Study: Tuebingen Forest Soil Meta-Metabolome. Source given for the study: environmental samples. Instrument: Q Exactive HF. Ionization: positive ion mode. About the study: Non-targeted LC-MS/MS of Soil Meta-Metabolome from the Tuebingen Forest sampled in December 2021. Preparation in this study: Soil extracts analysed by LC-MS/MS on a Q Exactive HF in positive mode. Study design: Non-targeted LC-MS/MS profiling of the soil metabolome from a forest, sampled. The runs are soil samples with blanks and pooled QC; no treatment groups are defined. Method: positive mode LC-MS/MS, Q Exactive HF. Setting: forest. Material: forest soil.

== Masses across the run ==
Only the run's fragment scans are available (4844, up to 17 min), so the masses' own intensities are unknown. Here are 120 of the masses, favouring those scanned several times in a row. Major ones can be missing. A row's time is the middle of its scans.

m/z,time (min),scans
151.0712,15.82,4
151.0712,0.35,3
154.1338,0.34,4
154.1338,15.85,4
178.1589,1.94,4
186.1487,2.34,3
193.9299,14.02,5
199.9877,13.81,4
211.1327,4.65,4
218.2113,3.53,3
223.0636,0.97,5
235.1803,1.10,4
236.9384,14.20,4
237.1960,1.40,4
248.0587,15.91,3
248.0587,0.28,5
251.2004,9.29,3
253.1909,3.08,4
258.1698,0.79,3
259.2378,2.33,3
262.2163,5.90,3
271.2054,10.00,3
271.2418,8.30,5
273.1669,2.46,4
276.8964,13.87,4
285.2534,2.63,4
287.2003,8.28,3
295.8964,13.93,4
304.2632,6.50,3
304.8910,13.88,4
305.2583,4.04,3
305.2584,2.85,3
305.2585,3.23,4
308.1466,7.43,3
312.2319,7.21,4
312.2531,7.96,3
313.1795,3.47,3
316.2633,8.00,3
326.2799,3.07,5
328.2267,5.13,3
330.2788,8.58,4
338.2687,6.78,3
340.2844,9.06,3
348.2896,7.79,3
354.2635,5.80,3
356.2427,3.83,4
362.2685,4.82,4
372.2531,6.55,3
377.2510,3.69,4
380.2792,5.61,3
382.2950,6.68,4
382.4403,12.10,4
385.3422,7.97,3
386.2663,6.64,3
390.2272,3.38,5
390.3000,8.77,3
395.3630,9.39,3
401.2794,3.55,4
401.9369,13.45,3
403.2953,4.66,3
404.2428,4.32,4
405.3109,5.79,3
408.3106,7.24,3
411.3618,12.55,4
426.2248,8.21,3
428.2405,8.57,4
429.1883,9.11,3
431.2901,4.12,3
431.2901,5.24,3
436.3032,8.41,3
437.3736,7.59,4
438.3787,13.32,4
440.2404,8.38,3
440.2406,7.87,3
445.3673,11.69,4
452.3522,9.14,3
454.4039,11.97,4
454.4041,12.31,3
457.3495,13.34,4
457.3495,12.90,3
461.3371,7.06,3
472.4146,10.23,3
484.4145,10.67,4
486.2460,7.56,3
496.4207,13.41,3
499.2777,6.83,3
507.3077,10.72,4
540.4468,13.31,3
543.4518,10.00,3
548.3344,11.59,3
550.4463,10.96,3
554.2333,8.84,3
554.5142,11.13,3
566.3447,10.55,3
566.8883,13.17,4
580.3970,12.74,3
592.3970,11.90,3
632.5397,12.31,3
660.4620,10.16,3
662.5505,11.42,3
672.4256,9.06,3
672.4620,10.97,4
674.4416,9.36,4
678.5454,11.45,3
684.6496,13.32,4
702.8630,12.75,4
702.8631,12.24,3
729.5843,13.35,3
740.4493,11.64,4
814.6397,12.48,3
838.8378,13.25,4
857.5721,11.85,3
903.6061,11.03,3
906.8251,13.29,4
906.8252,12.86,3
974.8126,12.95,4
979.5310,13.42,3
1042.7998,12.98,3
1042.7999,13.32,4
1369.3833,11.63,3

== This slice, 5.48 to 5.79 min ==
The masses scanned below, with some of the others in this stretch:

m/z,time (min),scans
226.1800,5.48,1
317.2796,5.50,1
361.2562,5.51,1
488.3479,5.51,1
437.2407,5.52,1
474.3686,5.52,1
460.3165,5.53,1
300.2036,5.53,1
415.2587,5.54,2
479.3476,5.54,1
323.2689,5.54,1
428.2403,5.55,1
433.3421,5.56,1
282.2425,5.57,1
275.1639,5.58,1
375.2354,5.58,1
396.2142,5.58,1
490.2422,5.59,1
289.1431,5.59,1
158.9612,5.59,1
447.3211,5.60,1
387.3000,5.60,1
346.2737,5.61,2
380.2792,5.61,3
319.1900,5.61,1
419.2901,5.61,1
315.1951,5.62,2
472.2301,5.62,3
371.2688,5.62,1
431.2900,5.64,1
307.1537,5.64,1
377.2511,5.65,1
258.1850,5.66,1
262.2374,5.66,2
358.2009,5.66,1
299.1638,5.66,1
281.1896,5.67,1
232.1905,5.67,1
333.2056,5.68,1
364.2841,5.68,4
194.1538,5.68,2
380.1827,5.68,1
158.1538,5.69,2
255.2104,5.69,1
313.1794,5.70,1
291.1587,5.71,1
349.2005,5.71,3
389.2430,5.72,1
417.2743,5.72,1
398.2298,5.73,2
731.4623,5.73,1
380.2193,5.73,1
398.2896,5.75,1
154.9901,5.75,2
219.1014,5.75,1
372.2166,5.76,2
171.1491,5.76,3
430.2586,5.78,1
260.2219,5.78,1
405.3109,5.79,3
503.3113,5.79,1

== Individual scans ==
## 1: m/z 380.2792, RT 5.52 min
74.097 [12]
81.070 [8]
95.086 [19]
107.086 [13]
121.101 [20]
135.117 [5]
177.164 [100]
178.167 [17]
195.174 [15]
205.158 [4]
The ion is C22H38NO4+. (p = 1.00)

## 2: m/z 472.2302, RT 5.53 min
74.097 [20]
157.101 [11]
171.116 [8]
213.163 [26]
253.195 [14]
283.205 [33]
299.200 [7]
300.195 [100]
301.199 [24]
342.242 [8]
Fragments with one fitting formula: 171.116 C13H15+, 157.101 C12H13+. Tentative formulas, best first: C24H35NNaO7+, score 0.21.

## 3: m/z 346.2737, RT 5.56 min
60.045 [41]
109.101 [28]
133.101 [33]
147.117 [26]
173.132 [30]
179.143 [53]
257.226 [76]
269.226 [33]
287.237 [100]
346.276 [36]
The ion is C22H36NO2+. (p = 0.98) Class: Prenol lipids.

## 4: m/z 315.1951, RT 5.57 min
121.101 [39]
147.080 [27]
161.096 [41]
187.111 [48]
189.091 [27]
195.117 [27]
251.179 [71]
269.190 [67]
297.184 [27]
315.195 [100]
Losses from the precursor: H2O to 297.184, CH2O2 to 269.190, CH2O2 + H2O to 251.179. C20H27O3+; most likely C20H26O3 as [M+H]+. No structure assigned. (p = 0.71) Class: Prenol lipids.

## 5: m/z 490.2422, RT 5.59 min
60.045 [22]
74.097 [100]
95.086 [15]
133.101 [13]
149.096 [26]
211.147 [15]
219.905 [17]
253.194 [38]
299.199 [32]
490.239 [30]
Fragments with one fitting formula: 149.096 C10H13O+, 95.086 C7H11+.

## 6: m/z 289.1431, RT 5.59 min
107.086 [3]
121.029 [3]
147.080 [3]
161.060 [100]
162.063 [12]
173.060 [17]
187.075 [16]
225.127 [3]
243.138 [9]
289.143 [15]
Peaks explained: 243.138 C16H19O2+, 187.075 C12H11O2+, 173.060 C11H9O2+, 161.060 C10H9O2+. Tentatively CC1(C(=O)O)CCCC2(C)c3ccc(O)cc3C(=O)CC12 (C17H20O4, [M+H]+). (p = 0.65). Class: Prenol lipids.
Structure candidates for C17H20O4 [M+H]+, most likely first:
- CC1(C(=O)O)CCCC2(C)c3ccc(O)cc3C(=O)CC12 (0.65)
- CC1(C(=O)O)CCCC2(C)c3cc(O)ccc3C(=O)CC12 (in silico) (0.03)
- none of these (0.32)

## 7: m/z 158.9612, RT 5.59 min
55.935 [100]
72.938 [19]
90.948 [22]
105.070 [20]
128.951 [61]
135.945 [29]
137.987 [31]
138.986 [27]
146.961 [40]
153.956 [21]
Likely inorganic or metal-containing ion. (p = 0.80)

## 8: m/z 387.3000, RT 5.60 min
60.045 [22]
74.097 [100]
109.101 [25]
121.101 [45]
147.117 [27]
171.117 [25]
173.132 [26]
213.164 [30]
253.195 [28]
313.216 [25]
The ion is C24H39N2O2+. This ion alone may not settle the call. (p = 0.95)

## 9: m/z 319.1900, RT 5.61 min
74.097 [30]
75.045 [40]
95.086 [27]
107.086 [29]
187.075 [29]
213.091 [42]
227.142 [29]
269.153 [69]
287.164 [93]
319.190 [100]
Fragments: 287.164 C18H23O3+, 269.153 C18H21O2+, 227.142 C16H19O+, 187.075 C12H11O2+, 107.086 C8H11+, 75.045 C3H7O2+. C19H27O4+; most likely C19H26O4 as [M+H]+. No structure assigned. (p = 0.91)

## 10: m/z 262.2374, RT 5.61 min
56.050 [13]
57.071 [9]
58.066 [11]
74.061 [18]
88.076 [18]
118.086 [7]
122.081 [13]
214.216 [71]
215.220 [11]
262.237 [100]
Fragment formulas: 214.216 C13H28NO+, 122.081 C4H12NO3+, 88.076 C4H10NO+, 74.061 C3H8NO+, 58.066 C3H8N+, 56.050 C3H6N+. Tentatively N,N-bis(2-hydroxyethyl)decan-1-amine oxide, CCCCCCCCCC[N+]([O-])(CCO)CCO or a related isomer (C14H31NO3, [M+H]+). (p = 0.62)

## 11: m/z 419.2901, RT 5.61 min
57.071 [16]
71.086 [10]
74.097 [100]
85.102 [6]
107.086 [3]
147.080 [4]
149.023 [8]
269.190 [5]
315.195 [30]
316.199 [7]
The ion is C24H39N2O4+. This ion alone may not settle the call. (p = 0.91)

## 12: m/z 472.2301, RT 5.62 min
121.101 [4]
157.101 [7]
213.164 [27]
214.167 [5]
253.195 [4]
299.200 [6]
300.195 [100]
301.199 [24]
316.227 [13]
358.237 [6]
Fragments with one fitting formula: 157.101 C12H13+. Tentative formulas, best first: C24H35NNaO7+, score 0.20.

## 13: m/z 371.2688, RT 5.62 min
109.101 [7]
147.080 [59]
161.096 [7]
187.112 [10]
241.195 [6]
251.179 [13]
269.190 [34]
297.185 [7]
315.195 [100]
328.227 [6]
Tentative composition C23H35N2O2+. This ion alone may not settle the call. (p = 0.67)

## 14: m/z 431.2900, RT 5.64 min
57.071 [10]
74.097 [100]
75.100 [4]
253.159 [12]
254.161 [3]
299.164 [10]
Tentative composition C25H39N2O4+. This ion alone may not settle the call. (p = 0.86)

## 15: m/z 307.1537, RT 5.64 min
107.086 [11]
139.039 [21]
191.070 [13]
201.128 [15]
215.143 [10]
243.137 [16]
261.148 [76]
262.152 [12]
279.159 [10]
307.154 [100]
Assigned product ions: 261.148 C16H21O3+, 243.137 C16H19O2+, 139.039 C7H7O3+. C17H23O5+; most likely C17H22O5 as [M+H]+. No structure assigned. (p = 0.91)

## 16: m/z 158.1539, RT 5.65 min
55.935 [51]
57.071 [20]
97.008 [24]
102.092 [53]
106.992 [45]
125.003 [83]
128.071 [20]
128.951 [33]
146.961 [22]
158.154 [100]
Losses from the precursor: C4H8 to 102.092. Tentative composition C9H20NO+. Much of the strong signal is not assigned to this ion.

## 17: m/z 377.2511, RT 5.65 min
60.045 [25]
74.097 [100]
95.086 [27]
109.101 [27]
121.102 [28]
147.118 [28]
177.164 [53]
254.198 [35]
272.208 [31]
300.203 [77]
The ion is C22H34NO4+. What was isolated is the M+1 isotope of that ion. (p = 0.98)

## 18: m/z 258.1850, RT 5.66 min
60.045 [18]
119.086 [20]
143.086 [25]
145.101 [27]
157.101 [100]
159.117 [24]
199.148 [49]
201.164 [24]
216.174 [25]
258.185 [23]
Fragments: 199.148 C15H19+, 157.101 C12H13+, 143.086 C11H11+. The ion is C17H24NO+. (p = 0.93)

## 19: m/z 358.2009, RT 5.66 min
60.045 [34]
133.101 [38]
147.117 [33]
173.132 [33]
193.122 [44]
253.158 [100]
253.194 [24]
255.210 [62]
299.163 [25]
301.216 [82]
Peaks explained: 255.210 C19H27+, 253.158 C18H21O+. The ion is C21H28NO4+. (p = 0.94)

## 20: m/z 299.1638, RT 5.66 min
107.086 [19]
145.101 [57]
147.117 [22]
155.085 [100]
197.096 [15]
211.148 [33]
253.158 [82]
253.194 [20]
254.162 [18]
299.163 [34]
The ion is C19H23O3+. (p = 1.00).
Structure candidates for C19H22O3 [M+H]+, most likely first:
- CC(=O)c1ccc2c(c1)C1C(=O)OCC3(C)CCCC2(C)C13 (0.07)
- CC(C)c1ccc2c(c1)C(=O)CC1C3(C)CCCC21OC3=O (0.04)
- none of these (0.89)

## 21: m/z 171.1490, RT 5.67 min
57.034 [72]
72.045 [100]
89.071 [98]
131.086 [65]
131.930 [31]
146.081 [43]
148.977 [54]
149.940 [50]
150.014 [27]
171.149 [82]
Assigned ions: 89.071 C3H9N2O+, 72.045 C3H6NO+, 57.034 C3H5O+. C9H19N2O+; most likely C9H18N2O as [M+H]+. No structure assigned.

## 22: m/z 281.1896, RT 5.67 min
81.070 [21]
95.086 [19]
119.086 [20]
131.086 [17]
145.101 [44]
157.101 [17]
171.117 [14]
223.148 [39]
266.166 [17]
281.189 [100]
The ion is C20H25O+. (p = 1.00)

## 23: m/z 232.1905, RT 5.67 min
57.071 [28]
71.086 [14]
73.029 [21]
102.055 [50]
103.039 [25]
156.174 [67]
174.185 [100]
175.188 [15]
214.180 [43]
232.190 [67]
Fragments: 174.185 C10H24NO+, 156.174 C10H22N+, 102.055 C4H8NO2+. C12H26NO3+; most likely C12H25NO3 as [M+H]+. No structure assigned. (p = 0.92).
Structure candidates for C12H25NO3 [M+H]+, most likely first:
- CCCCCCCCN(CCO)C(=O)CO (in silico) (0.12)
- none of these (0.88)

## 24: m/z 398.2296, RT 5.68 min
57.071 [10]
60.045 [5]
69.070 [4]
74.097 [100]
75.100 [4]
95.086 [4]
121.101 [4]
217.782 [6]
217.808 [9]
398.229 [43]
C22H33NNaO4+; most likely C22H33NO4 as [M+Na]+. No structure assigned. (p = 0.83).
Structure candidates for C22H33NO4 [M+Na]+, most likely first:
- CC1(C(=O)O)CCCC2(C)C1CCC1(C)C3=C(CCC12)CN(CCO)C3=O (in silico) (0.05)
- C=C1C2CCC3(C(O)CC4C5(C)CCCC4(C4OCCN4C5O)C3C2)C1O (0.05)
- none of these (0.90)

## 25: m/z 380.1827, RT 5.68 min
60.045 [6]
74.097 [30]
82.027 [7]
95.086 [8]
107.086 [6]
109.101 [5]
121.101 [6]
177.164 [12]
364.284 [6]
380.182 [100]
Tentative composition C21H27NNaO4+. This ion alone may not settle the call. (p = 0.86)

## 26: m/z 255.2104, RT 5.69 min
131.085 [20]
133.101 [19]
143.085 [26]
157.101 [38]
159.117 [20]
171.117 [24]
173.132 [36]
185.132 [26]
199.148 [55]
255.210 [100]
The ion is C19H27+. (p = 0.99)

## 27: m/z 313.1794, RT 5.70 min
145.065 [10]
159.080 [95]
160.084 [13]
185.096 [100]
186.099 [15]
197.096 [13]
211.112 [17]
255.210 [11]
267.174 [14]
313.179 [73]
The ion is C20H25O3+. (p = 1.00) Class: Prenol lipids.

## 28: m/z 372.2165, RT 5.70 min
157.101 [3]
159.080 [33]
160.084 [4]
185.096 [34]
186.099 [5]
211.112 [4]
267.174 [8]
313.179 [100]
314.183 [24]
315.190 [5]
The ion is C22H30NO4+. (p = 0.99)

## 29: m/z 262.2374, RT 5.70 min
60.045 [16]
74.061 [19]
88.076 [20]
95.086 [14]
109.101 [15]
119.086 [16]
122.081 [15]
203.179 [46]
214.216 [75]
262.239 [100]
Tentative composition C14H32NO3+. (p = 0.85)

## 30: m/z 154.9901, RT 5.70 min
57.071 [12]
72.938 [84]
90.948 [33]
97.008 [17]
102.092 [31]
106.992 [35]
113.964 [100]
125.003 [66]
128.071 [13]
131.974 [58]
Probably not a sample metabolite as such: iron adduct ion, FeC4H7N2O+. (p = 0.90)

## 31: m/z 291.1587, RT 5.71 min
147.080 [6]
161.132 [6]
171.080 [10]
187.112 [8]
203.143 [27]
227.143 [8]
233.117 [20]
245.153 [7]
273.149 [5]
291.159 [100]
Assigned ions: 233.117 C14H17O3+, 203.143 C14H19O+, 171.080 C12H11O+. The ion is C17H23O4+. (p = 1.00)

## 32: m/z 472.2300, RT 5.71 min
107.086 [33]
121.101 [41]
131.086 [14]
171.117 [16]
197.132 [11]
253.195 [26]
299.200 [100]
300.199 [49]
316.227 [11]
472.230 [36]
Fragments with one fitting formula: 171.117 C13H15+, 107.086 C8H11+. Tentative formulas, best first: C30H34NO2S+, score 0.13.

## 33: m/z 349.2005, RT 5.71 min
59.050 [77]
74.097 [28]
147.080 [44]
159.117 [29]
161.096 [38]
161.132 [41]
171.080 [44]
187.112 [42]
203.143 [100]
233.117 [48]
Fragment formulas: 233.117 C14H17O3+, 203.143 C14H19O+, 171.080 C12H11O+, 59.050 C3H7O+. The ion is C20H29O5+. (p = 1.00)

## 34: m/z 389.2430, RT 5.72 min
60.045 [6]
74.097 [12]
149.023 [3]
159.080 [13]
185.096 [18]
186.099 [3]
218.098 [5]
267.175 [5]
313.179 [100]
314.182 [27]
Tentative composition C22H33N2O4+. This ion alone may not settle the call. (p = 0.75)

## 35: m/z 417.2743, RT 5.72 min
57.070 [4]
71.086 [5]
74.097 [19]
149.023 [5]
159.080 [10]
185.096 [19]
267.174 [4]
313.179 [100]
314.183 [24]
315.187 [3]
Fragments with one fitting formula: 159.080 C11H11O+. Tentative formulas, best first: C24H37N2O4+, score 0.34.

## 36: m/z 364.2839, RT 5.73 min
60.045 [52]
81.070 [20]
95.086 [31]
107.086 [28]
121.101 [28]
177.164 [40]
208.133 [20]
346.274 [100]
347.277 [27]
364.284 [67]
The ion is C22H38NO3+. (p = 0.98)

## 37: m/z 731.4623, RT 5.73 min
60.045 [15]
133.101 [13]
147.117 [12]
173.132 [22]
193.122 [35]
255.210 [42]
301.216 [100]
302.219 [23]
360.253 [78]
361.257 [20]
No confident match or formula.

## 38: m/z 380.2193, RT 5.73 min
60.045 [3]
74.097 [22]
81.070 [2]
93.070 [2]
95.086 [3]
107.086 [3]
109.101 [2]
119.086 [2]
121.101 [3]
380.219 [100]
C22H31NNaO3+; most likely C22H31NO3 as [M+Na]+. No structure assigned. This ion alone may not settle the call. (p = 0.84)

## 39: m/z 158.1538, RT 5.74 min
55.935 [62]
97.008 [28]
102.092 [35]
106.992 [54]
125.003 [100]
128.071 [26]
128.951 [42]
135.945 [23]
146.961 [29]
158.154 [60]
Losses from the precursor: C4H8 to 102.092. C9H20NO+; most likely C9H19NO as [M+H]+. No structure assigned. Much of the strong signal is not assigned to this ion.

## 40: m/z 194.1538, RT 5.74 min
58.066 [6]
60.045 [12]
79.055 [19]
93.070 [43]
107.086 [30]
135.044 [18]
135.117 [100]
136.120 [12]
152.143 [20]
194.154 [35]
The ion is C12H20NO+. (p = 0.99)

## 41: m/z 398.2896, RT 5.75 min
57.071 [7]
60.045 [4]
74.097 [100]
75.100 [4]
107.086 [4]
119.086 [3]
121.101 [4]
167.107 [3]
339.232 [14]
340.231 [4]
Assigned product ions: 107.086 C8H11+, 74.097 C4H12N+, 57.071 C4H9+. The ion is C22H40NO5+. (p = 0.96)

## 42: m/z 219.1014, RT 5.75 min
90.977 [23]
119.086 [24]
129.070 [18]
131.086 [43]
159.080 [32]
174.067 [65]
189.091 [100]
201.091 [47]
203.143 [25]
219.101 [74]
Assigned product ions: 201.091 C13H13O2+, 189.091 C12H13O2+, 159.080 C11H11O+. The ion is C13H15O3+. (p = 1.00)

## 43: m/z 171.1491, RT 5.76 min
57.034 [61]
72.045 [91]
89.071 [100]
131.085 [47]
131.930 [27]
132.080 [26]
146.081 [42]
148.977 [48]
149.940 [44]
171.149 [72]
C9H19N2O+; most likely C9H18N2O as [M+H]+. No structure assigned.

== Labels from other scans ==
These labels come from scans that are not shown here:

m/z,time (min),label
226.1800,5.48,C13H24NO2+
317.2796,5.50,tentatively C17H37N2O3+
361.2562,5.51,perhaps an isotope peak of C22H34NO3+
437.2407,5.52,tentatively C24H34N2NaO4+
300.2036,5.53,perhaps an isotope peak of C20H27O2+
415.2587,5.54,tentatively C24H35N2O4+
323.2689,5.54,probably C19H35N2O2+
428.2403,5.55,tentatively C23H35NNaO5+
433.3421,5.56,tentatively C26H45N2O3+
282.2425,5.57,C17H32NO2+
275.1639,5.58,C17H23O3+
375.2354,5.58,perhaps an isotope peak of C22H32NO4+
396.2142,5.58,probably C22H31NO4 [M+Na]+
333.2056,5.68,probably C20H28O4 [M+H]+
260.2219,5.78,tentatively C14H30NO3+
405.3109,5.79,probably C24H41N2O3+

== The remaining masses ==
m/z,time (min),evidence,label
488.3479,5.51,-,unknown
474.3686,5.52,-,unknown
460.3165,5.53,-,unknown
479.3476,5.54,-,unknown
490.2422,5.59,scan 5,unknown
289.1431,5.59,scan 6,"tentatively CC1(C(=O)O)CCCC2(C)c3ccc(O)cc3C(=O)CC12, C17H20O4 [M+H]+"
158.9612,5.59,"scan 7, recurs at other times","probably an inorganic or metal-containing ion (perhaps background, or a peak's tail)"
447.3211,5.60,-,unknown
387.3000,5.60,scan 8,probably C24H39N2O2+
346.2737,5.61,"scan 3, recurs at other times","C22H36NO2+ (perhaps background, or a peak's tail)"
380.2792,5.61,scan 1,C22H38NO4+
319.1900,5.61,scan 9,probably C19H26O4 [M+H]+
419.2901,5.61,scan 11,probably C24H39N2O4+
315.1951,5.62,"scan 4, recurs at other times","probably C20H26O3 [M+H]+ (perhaps background, or a peak's tail)"
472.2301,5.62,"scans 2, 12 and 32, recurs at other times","unknown (perhaps background, or a peak's tail)"
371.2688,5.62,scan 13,tentatively C23H35N2O2+
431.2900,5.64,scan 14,tentatively C25H39N2O4+
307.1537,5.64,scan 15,probably C17H22O5 [M+H]+
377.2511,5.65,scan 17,perhaps an isotope peak of C22H34NO4+
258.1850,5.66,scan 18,C17H24NO+
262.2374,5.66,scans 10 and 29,"tentatively N,N-bis(2-hydroxyethyl)decan-1-amine oxide or an isomer, C14H31NO3 [M+H]+, usually a lab contaminant"
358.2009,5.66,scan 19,C21H28NO4+
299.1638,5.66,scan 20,C19H23O3+
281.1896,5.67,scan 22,C20H25O+
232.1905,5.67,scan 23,probably C12H25NO3 [M+H]+
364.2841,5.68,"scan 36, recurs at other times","C22H38NO3+ (perhaps background, or a peak's tail)"
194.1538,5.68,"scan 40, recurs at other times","C12H20NO+ (perhaps background, or a peak's tail)"
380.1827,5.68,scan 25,tentatively C21H27NNaO4+
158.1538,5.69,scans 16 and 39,probably C9H19NO [M+H]+ (the spectrum may be mixed)
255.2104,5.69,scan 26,C19H27+
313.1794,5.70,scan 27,C20H25O3+
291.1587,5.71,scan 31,C17H23O4+
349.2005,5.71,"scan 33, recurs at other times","C20H29O5+ (perhaps background, or a peak's tail)"
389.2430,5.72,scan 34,tentatively C22H33N2O4+
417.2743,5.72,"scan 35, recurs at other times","unknown (perhaps background, or a peak's tail)"
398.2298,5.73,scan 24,probably C22H33NO4 [M+Na]+
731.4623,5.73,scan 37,unknown
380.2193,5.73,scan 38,probably C22H31NO3 [M+Na]+
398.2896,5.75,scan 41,C22H40NO5+
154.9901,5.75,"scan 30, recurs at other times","probably an iron adduct ion (perhaps background, or a peak's tail)"
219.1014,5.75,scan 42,C13H15O3+
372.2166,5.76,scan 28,C22H30NO4+
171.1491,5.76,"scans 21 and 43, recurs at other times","probably C9H18N2O [M+H]+ (perhaps background, or a peak's tail)"
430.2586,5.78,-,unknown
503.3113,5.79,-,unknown